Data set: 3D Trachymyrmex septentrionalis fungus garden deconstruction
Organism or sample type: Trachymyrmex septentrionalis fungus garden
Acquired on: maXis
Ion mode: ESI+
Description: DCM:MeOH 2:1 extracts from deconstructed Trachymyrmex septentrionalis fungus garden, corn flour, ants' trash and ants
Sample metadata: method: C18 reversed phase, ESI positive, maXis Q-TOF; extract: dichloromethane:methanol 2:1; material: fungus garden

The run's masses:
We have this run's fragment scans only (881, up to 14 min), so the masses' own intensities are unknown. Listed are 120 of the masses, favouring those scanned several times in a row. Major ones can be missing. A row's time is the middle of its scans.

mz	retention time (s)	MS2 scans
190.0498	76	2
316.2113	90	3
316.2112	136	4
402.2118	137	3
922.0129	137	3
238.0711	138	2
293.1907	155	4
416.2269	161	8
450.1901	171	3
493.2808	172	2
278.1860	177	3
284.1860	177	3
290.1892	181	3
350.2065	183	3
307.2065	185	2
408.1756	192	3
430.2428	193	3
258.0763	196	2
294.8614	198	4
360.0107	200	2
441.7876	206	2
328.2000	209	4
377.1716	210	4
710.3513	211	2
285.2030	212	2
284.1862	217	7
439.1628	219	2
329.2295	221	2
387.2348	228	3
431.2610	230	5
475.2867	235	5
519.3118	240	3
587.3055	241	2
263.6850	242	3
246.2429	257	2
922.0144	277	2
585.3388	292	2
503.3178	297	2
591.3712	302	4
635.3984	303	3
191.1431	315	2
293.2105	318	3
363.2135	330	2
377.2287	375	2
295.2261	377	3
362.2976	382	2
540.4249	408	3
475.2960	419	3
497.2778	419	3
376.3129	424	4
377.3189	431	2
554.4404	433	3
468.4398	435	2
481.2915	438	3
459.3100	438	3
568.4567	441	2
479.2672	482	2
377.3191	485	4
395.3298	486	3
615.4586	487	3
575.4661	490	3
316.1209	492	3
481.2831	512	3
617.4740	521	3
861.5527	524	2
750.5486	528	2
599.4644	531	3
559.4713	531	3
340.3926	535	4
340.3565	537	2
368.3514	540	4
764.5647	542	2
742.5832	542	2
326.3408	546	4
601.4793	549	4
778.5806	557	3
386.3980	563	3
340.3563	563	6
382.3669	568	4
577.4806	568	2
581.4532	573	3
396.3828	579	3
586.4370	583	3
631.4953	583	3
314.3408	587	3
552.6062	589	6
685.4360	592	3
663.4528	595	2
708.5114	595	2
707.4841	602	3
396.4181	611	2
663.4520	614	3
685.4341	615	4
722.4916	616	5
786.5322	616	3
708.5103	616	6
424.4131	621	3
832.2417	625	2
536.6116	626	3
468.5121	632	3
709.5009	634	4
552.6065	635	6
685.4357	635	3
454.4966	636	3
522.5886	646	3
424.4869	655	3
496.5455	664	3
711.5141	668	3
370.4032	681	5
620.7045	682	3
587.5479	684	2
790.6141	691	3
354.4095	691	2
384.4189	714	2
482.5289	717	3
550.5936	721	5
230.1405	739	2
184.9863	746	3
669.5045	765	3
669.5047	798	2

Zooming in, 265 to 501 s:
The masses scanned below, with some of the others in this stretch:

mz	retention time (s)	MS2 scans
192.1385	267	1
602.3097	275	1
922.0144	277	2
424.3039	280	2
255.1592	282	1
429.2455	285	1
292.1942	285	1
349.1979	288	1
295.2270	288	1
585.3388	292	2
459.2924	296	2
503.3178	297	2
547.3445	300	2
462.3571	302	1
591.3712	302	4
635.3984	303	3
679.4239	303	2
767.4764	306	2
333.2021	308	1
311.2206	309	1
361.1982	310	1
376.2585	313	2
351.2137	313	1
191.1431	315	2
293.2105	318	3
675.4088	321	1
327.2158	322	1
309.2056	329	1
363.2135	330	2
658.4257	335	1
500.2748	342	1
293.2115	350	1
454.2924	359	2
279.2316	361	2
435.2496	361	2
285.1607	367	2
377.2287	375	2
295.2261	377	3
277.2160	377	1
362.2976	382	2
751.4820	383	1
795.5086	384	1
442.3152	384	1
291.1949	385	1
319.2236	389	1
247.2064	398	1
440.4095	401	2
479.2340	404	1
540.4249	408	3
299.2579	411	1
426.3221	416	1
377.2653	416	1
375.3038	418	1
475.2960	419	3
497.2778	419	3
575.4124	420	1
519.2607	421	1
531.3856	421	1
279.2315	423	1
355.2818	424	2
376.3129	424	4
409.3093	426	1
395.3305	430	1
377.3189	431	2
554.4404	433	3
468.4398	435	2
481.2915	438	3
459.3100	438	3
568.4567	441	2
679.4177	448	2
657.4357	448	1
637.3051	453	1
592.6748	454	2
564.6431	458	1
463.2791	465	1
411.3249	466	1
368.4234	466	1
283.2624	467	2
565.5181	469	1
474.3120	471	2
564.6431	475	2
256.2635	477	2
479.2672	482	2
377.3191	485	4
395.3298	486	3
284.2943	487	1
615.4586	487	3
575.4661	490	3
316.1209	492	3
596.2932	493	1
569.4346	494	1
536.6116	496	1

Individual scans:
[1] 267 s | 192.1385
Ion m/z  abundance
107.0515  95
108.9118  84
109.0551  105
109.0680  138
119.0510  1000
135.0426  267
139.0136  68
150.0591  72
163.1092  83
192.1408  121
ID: The ion is C12H18NO+. A better scan would help confirm this. Much of the strong signal is not assigned to this ion.

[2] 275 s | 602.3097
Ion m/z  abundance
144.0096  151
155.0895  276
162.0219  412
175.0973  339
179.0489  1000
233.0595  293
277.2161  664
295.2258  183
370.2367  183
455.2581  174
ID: Likely formula C28H47N3O9S ([M+H]+, ion C28H48N3O9S+). Likely class: Carboxylic acids and derivatives.
Peak formulas, by exact mass: 155.0895 = C9H15S+; 175.0973 = C8H15O4+; 277.2161 = C18H29O2+

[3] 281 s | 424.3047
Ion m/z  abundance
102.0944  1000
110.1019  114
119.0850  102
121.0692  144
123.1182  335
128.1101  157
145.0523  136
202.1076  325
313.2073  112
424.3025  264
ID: Ion formula probably C24H42NO5+. Much of the strong signal is not assigned to this ion.

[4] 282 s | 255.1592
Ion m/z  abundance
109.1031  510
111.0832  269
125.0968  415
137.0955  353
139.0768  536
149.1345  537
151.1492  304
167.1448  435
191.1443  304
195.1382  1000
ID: The ion is C14H23O4+.
Peak formulas, by exact mass: 125.0968 = C8H13O+; 137.0955 = C9H13O+; 139.0768 = C8H11O2+; 151.1492 = C11H19+; 167.1448 = C11H19O+; 191.1443 = C13H19O+; 195.1382 = C12H19O2+

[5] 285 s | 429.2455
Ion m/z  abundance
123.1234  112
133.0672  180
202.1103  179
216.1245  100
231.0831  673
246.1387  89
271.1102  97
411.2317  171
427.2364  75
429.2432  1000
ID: Not annotated.

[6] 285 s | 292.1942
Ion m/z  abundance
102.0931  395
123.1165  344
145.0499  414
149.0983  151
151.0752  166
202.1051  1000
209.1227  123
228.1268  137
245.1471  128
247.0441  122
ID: Unassigned.

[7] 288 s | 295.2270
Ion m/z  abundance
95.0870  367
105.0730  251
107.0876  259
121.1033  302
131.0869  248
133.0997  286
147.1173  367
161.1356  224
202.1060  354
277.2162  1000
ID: The ion is C18H31O3+.

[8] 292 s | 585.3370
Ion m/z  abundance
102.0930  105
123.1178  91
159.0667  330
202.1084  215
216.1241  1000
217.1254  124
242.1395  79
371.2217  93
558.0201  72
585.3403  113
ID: Fragments with one fitting formula: 123.1178 C9H15+.

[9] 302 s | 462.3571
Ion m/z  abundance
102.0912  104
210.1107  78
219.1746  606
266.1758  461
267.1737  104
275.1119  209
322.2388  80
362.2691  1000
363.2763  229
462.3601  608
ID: Likely formula C28H47NO4 ([M+H]+, ion C28H48NO4+).
Structure candidates for C28H47NO4 [M+H]+, most likely first: 21% CC(C)(C)c1cc(CCC(=O)OCCN2C(C)(C)CC(O)CC2(C)C)cc(C(C)(C)C)c1O (in silico); 4% CC(C)(C)c1cc(CCC(=O)OC2CC(C)(C)N(CCO)C(C)(C)C2)cc(C(C)(C)C)c1O; 4% CCCCc1cc(CCC(=O)OCCN2C(C)(C)CC(O)CC2(C)C)cc(CCCC)c1O; 71% none of these
Peak formulas, by exact mass: 102.0912 = C5H12NO+; 219.1746 = C15H23O+; 266.1758 = C15H24NO3+; 322.2388 = C19H32NO3+; 362.2691 = C22H36NO3+; 363.2763 = C22H37NO3+•; 462.3601 = C28H48NO4+ (precursor)

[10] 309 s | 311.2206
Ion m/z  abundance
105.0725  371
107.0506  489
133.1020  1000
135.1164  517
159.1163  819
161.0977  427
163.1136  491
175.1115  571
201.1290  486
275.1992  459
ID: The ion is C18H31O4+.
Peak formulas, by exact mass: 107.0506 = C7H7O+; 133.1020 = C10H13+; 135.1164 = C10H15+; 159.1163 = C12H15+; 161.0977 = C11H13O+

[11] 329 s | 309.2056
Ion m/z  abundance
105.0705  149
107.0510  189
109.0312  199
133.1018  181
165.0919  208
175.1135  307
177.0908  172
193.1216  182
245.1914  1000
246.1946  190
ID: The ion is C18H29O4+.
Peak formulas, by exact mass: 105.0705 = C8H9+; 133.1018 = C10H13+; 165.0919 = C10H13O2+; 175.1135 = C12H15O+; 177.0908 = C11H13O2+; 245.1914 = C17H25O+

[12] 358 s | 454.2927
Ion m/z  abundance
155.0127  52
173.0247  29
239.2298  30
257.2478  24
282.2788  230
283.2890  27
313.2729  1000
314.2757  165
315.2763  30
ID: lysophosphatidylethanolamine; LPE 16:0; C21H44NO7P; [M+H]+. The spectrum gives chain length, not branching or attachment site.
Peak formulas, by exact mass: 282.2788 = C18H36NO+; 313.2729 = C19H37O3+

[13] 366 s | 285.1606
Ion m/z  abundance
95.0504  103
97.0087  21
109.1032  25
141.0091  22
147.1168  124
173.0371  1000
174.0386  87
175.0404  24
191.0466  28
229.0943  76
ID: Likely formula C15H25O3P ([M+H]+, ion C15H26O3P+). Likely class: Benzene and substituted derivatives.
Peak formulas, by exact mass: 147.1168 = C11H15+; 173.0371 = C7H10O3P+

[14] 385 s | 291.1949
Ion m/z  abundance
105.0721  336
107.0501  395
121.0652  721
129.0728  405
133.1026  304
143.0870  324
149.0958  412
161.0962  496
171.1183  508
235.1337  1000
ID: The ion is C18H27O3+.
Peak formulas, by exact mass: 107.0501 = C7H7O+; 121.0652 = C8H9O+; 133.1026 = C10H13+; 143.0870 = C11H11+; 149.0958 = C10H13O+; 161.0962 = C11H13O+; 171.1183 = C13H15+; 235.1337 = C14H19O3+

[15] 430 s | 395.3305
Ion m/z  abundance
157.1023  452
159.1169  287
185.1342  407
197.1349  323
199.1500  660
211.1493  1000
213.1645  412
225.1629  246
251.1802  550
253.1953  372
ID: The ion is C28H43O+. Likely class: Steroids and steroid derivatives.
Peak formulas, by exact mass: 157.1023 = C12H13+; 159.1169 = C12H15+; 185.1342 = C14H17+; 199.1500 = C15H19+; 211.1493 = C16H19+; 213.1645 = C16H21+; 251.1802 = C19H23+; 253.1953 = C19H25+

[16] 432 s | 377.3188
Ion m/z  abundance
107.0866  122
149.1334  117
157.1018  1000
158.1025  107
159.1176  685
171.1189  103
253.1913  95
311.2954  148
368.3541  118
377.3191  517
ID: The ion is C28H41+. Another ion of the same compound would help confirm this.
Peak formulas, by exact mass: 107.0866 = C8H11+; 149.1334 = C11H17+; 157.1018 = C12H13+; 159.1176 = C12H15+; 377.3191 = C28H41+ (precursor)

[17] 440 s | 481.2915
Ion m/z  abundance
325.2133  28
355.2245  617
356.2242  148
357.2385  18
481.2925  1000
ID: Likely formula C28H42O5 ([M+Na]+, ion C28H42NaO5+).
Peak formulas, by exact mass: 325.2133 = C20H30NaO2+; 355.2245 = C21H32NaO3+; 481.2925 = C28H42NaO5+ (precursor)

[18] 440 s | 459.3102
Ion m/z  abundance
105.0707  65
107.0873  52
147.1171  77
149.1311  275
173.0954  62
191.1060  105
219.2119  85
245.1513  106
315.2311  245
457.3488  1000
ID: Elutes with scan 17, and the two masses fit one molecule, C28H42O5, as [M+Na]+ there and [M+H]+ here. That would make the ion C28H43O5+.

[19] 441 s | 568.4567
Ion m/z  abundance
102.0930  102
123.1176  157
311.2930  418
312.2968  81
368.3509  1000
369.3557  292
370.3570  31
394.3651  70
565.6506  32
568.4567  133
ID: Ion formula probably C33H62NO6+. A better scan would help confirm this.

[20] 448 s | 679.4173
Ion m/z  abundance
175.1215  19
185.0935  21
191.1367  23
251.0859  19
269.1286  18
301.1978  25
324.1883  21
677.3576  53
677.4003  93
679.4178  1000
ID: Ion formula probably C39H60NaO8+. A better scan would help confirm this.

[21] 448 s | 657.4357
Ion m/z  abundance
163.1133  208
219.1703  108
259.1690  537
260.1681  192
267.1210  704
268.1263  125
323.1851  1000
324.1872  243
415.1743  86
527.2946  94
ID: [M+H]+ of C39H60O8; best candidate, uncertain: CC(C)(C)c1cc(CCC(=O)OCC(CO)(CO)COC(=O)CCc2cc(C(C)(C)C)c(O)c(C(C)(C)C)c2)cc(C(C)(C)C)c1O. Likely class: Benzene and substituted derivatives. A better scan would help confirm this.
Structure candidates for C39H60O8 [M+H]+, most likely first: 59% CC(C)(C)c1cc(CCC(=O)OCC(CO)(CO)COC(=O)CCc2cc(C(C)(C)C)c(O)c(C(C)(C)C)c2)cc(C(C)(C)C)c1O; 5% CC(C)(C)c1cc(CCC(=O)OCC(C)(COC(=O)CCc2cc(C(C)(C)C)c(O)c(C(C)(C)C)c2)C(O)O)cc(C(C)(C)C)c1O; 36% none of these
Peak formulas, by exact mass: 163.1133 = C11H15O+; 259.1690 = C17H23O2+; 323.1851 = C18H27O5+; 415.1743 = C23H27O7+

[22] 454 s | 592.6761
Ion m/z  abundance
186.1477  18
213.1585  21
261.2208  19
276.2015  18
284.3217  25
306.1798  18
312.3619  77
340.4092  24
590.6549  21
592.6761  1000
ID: The ion is C41H86N+. A better scan would help confirm this.

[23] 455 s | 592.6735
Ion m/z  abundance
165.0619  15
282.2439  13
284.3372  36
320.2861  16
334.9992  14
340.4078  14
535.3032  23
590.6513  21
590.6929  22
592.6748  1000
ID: The ion is C41H86N+. A better scan would help confirm this.

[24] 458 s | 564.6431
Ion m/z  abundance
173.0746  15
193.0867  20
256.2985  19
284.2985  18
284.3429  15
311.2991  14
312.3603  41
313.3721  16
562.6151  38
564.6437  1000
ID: Ion formula probably C39H82N+.

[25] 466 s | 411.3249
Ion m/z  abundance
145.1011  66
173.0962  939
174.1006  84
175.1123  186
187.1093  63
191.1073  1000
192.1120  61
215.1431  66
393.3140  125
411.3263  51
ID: The ion is C28H43O2+. Likely class: Steroids and steroid derivatives.
Peak formulas, by exact mass: 145.1011 = C11H13+; 173.0962 = C12H13O+; 175.1123 = C12H15O+; 191.1073 = C12H15O2+; 215.1431 = C15H19O+; 393.3140 = C28H41O+; 411.3263 = C28H43O2+ (precursor)

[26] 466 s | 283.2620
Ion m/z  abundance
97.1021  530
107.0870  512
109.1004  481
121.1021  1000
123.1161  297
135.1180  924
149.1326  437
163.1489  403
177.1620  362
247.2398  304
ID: Likely formula C18H34O2 ([M+H]+, ion C18H35O2+).
Peak formulas, by exact mass: 97.1021 = C7H13+; 107.0870 = C8H11+; 121.1021 = C9H13+; 135.1180 = C10H15+; 149.1326 = C11H17+

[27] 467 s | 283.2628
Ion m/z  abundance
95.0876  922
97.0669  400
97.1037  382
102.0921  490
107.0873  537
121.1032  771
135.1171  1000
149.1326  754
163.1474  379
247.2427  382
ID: The ion is C18H35O2+. A better scan would help confirm this. Much of the strong signal is not assigned to this ion.

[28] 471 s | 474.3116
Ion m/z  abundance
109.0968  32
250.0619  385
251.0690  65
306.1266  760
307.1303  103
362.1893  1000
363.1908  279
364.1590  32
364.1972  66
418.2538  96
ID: Ion formula probably C28H45NO3P+. Likely class: Benzene and substituted derivatives.
Structure candidates for C28H44NO3P [M+H]+, most likely first: 18% CC(C)(C)c1ccc(OP(N)(=O)Oc2ccc(C(C)(C)C)cc2C(C)(C)C)c(C(C)(C)C)c1 (in silico); 82% none of these
Peak formulas, by exact mass: 306.1266 = C16H21NO3P+; 362.1893 = C20H29NO3P+; 418.2538 = C24H37NO3P+

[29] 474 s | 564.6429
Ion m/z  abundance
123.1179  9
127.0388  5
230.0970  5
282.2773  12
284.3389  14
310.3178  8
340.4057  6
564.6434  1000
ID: The ion is C39H82N+. A better scan would help confirm this.

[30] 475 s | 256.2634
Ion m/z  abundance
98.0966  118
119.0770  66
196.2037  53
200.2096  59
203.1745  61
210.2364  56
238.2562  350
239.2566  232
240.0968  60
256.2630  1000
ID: The ion is C16H34NO+.

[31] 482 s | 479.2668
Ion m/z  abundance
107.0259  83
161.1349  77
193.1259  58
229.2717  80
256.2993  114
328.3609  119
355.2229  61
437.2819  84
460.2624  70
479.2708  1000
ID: Ion formula probably C28H41NaO3P+. Another ion of the same compound would help confirm this.

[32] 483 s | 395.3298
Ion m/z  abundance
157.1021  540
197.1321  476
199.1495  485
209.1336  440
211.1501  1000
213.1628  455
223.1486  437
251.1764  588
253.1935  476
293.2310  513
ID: Ion formula probably C28H43O+. A better scan would help confirm this.

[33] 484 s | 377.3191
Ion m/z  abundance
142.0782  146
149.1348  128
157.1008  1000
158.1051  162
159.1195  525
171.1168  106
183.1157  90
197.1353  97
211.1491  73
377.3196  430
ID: Ion formula probably C28H41+. A better scan would help confirm this.
Peak formulas, by exact mass: 142.0782 = C11H10+•; 157.1008 = C12H13+; 171.1168 = C13H15+; 211.1491 = C16H19+; 377.3196 = C28H41+ (precursor)

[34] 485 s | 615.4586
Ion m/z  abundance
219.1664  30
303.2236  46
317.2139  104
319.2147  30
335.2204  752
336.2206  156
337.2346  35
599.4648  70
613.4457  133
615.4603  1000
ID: Ion formula probably C36H64NaO6+.
Peak formulas, by exact mass: 317.2139 = C20H29O3+; 335.2204 = C18H32NaO4+; 337.2346 = C18H34NaO4+; 615.4603 = C36H64NaO6+ (precursor)

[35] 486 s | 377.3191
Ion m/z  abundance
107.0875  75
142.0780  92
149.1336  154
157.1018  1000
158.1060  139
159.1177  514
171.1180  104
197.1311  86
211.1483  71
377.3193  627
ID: Ion formula probably C28H41+.
Peak formulas, by exact mass: 149.1336 = C11H17+; 157.1018 = C12H13+; 159.1177 = C12H15+; 171.1180 = C13H15+; 211.1483 = C16H19+; 377.3193 = C28H41+ (precursor)

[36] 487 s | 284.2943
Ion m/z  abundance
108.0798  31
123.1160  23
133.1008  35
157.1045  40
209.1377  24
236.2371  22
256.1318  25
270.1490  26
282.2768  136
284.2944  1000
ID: Likely formula C18H37NO ([M+H]+, ion C18H38NO+).

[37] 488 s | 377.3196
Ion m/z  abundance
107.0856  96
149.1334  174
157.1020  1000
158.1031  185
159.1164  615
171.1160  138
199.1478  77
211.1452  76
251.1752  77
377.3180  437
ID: Ion formula probably C28H41+.
Peak formulas, by exact mass: 107.0856 = C8H11+; 149.1334 = C11H17+; 157.1020 = C12H13+; 159.1164 = C12H15+; 199.1478 = C15H19+; 377.3180 = C28H41+ (precursor)

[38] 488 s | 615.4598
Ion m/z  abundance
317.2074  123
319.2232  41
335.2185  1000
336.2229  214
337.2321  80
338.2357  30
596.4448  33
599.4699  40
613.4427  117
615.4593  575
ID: Ion formula probably C36H64NaO6+. A better scan would help confirm this.
Peak formulas, by exact mass: 335.2185 = C18H32NaO4+; 615.4593 = C36H64NaO6+ (precursor)

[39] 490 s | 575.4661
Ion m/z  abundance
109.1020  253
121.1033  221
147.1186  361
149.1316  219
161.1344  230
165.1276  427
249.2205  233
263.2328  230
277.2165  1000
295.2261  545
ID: Ion formula probably C36H63O5+. A better scan would help confirm this.

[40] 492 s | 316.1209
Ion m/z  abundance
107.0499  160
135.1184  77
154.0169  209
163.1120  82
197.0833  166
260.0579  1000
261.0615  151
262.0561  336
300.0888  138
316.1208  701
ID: [M+H]+ of C17H18ClN3O, probably Bumetrizole, Cc1cc(-n2nc3ccc(Cl)cc3n2)c(O)c(C(C)(C)C)c1. Likely class: Azoles.
Structure candidates for C17H18ClN3O [M+H]+, most likely first: 89% Bumetrizole, Cc1cc(-n2nc3ccc(Cl)cc3n2)c(O)c(C(C)(C)C)c1; 11% none of these
Peak formulas, by exact mass: 107.0499 = C7H7O+; 135.1184 = C10H15+; 154.0169 = C6H5ClN3+ (piece *n1nc2ccc(Cl)cc2n1); 163.1120 = C11H15O+ (piece *c1cc(C)cc(C(C)(C)C)c1O); 197.0833 = C13H11NO+•; 260.0579 = C13H11ClN3O+ (piece *c1cc(C)cc(-n2nc3ccc(Cl)cc3n2)c1O); 316.1208 = C17H19ClN3O+ (precursor)

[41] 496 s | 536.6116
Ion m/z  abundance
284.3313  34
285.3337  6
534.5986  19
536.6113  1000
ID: The ion is C37H78N+. Likely class: Organonitrogen compounds.
Structure candidates, most likely first: 37% N-methyl-N-octadecyloctadecan-1-amine, CCCCCCCCCCCCCCCCCCN(C)CCCCCCCCCCCCCCCCCC as [M+H]+; 19% heptadecyl-dimethyl-octadecylazanium, CCCCCCCCCCCCCCCCCC[N+](C)(C)CCCCCCCCCCCCCCCCC as [M]+; 44% none of these
Peak formulas, by exact mass: 284.3313 = C19H42N+; 536.6113 = C37H78N+ (precursor)

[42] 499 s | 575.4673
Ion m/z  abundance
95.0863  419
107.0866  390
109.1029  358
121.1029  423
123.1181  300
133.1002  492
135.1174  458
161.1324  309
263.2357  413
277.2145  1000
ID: Ion formula probably C36H63O5+. A better scan would help confirm this.

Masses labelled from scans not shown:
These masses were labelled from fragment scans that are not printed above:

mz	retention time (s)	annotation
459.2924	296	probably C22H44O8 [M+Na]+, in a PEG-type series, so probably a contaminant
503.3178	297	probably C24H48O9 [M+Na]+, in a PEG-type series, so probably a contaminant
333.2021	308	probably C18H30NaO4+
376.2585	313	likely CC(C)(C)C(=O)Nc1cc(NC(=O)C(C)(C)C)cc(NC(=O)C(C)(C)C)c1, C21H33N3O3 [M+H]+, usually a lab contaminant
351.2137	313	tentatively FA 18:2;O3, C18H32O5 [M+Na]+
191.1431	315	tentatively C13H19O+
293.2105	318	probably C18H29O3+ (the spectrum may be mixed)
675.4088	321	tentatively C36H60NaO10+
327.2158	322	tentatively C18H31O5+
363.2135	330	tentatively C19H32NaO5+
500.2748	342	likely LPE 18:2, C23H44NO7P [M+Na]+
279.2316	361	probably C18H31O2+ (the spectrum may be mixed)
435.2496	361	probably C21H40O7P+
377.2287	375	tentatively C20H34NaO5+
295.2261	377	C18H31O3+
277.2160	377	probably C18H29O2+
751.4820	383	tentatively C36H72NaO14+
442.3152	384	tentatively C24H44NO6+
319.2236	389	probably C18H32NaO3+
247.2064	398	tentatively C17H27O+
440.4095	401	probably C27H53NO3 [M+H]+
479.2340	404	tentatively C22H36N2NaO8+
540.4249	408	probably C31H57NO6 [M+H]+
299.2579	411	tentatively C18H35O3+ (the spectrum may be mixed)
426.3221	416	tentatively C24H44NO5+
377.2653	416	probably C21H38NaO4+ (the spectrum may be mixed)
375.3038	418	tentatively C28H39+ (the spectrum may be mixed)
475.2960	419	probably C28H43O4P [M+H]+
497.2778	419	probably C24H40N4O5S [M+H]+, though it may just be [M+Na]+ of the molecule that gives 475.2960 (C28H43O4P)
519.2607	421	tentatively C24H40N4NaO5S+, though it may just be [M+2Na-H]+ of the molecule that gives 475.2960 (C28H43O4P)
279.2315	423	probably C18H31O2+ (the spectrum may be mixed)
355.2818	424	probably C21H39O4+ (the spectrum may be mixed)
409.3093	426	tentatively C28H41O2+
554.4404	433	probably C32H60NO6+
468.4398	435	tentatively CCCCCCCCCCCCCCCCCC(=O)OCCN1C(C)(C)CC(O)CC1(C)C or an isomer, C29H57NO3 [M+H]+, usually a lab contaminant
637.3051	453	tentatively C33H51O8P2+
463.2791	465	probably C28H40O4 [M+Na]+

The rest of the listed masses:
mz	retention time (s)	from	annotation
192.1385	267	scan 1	probably C12H18NO+ (the spectrum may be mixed)
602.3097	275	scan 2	probably C28H47N3O9S [M+H]+
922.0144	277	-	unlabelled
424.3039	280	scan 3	tentatively C24H42NO5+ (the spectrum may be mixed)
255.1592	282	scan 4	C14H23O4+
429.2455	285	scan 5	unlabelled
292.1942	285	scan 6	unlabelled
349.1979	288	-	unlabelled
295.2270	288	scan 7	probably C18H31O3+
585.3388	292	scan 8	unlabelled
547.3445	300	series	probably an ethoxylated polymer, one of a series 44.026 Da apart in neutral mass
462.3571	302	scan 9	probably C28H47NO4 [M+H]+
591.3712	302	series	probably an ethoxylated polymer, one of a series 44.026 Da apart in neutral mass
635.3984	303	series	probably an ethoxylated polymer, one of a series 44.026 Da apart in neutral mass
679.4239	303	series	probably an ethoxylated polymer, one of a series 44.026 Da apart in neutral mass
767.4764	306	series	probably an ethoxylated polymer, one of a series 44.026 Da apart in neutral mass
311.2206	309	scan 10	C18H31O4+
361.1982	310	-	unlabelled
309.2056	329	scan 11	C18H29O4+
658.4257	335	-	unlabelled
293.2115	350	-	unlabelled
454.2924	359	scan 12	LPE 16:0, C21H44NO7P [M+H]+
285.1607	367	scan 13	probably C15H25O3P [M+H]+
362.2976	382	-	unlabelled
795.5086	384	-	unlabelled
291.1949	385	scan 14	C18H27O3+
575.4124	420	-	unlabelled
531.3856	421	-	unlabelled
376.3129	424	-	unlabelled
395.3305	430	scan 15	C28H43O+
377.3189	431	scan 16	probably C28H41+
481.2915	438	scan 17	probably C28H42O5 [M+Na]+
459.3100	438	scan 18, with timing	probably [M+H]+ of the molecule that gives 481.2915 (C28H42O5)
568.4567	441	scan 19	tentatively C33H62NO6+
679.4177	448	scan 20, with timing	probably [M+Na]+ of the molecule that gives 657.4357 (C39H60O8), usually a lab contaminant
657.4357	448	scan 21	tentatively CC(C)(C)c1cc(CCC(=O)OCC(CO)(CO)COC(=O)CCc2cc(C(C)(C)C)c(O)c(C(C)(C)C)c2)cc(C(C)(C)C)c1O, C39H60O8 [M+H]+, usually a lab contaminant
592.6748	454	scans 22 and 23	probably C41H86N+
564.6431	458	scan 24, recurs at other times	tentatively C39H82N+ (perhaps background, or a peak's tail)
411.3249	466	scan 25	C28H43O2+
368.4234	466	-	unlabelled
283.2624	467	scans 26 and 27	probably C18H34O2 [M+H]+
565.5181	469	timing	probably [2M+H]+ of the molecule that gives 283.2624 (C18H34O2)
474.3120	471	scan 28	tentatively C28H45NO3P+
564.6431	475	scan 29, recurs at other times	probably C39H82N+ (perhaps background, or a peak's tail)
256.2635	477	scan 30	probably C16H34NO+
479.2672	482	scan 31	tentatively C28H41NaO3P+
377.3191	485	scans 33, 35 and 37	tentatively C28H41+
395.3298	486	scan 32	tentatively C28H43O+
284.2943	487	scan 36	probably C18H37NO [M+H]+
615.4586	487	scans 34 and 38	tentatively C36H64NaO6+
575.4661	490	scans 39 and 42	tentatively C36H63O5+
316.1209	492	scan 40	likely Bumetrizole, C17H18ClN3O [M+H]+, usually a lab contaminant
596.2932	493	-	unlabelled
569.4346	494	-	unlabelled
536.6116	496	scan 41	C37H78N+

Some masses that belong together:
- At 438 s, 2 masses probably come from one molecule, C28H42O5: 481.2915 [M+Na]+ and 459.3100 [M+H]+.
- At 448 s, 2 masses probably come from one molecule, tentatively CC(C)(C)c1cc(CCC(=O)OCC(CO)(CO)COC(=O)CCc2cc(C(C)(C)C)c(O)c(C(C)(C)C)c2)cc(C(C)(C)C)c1O (C39H60O8), usually a lab contaminant: 657.4357 [M+H]+ and 679.4177 [M+Na]+.
- At 467 s, 2 masses probably come from one molecule, C18H34O2: 283.2624 [M+H]+ and 565.5181 [2M+H]+.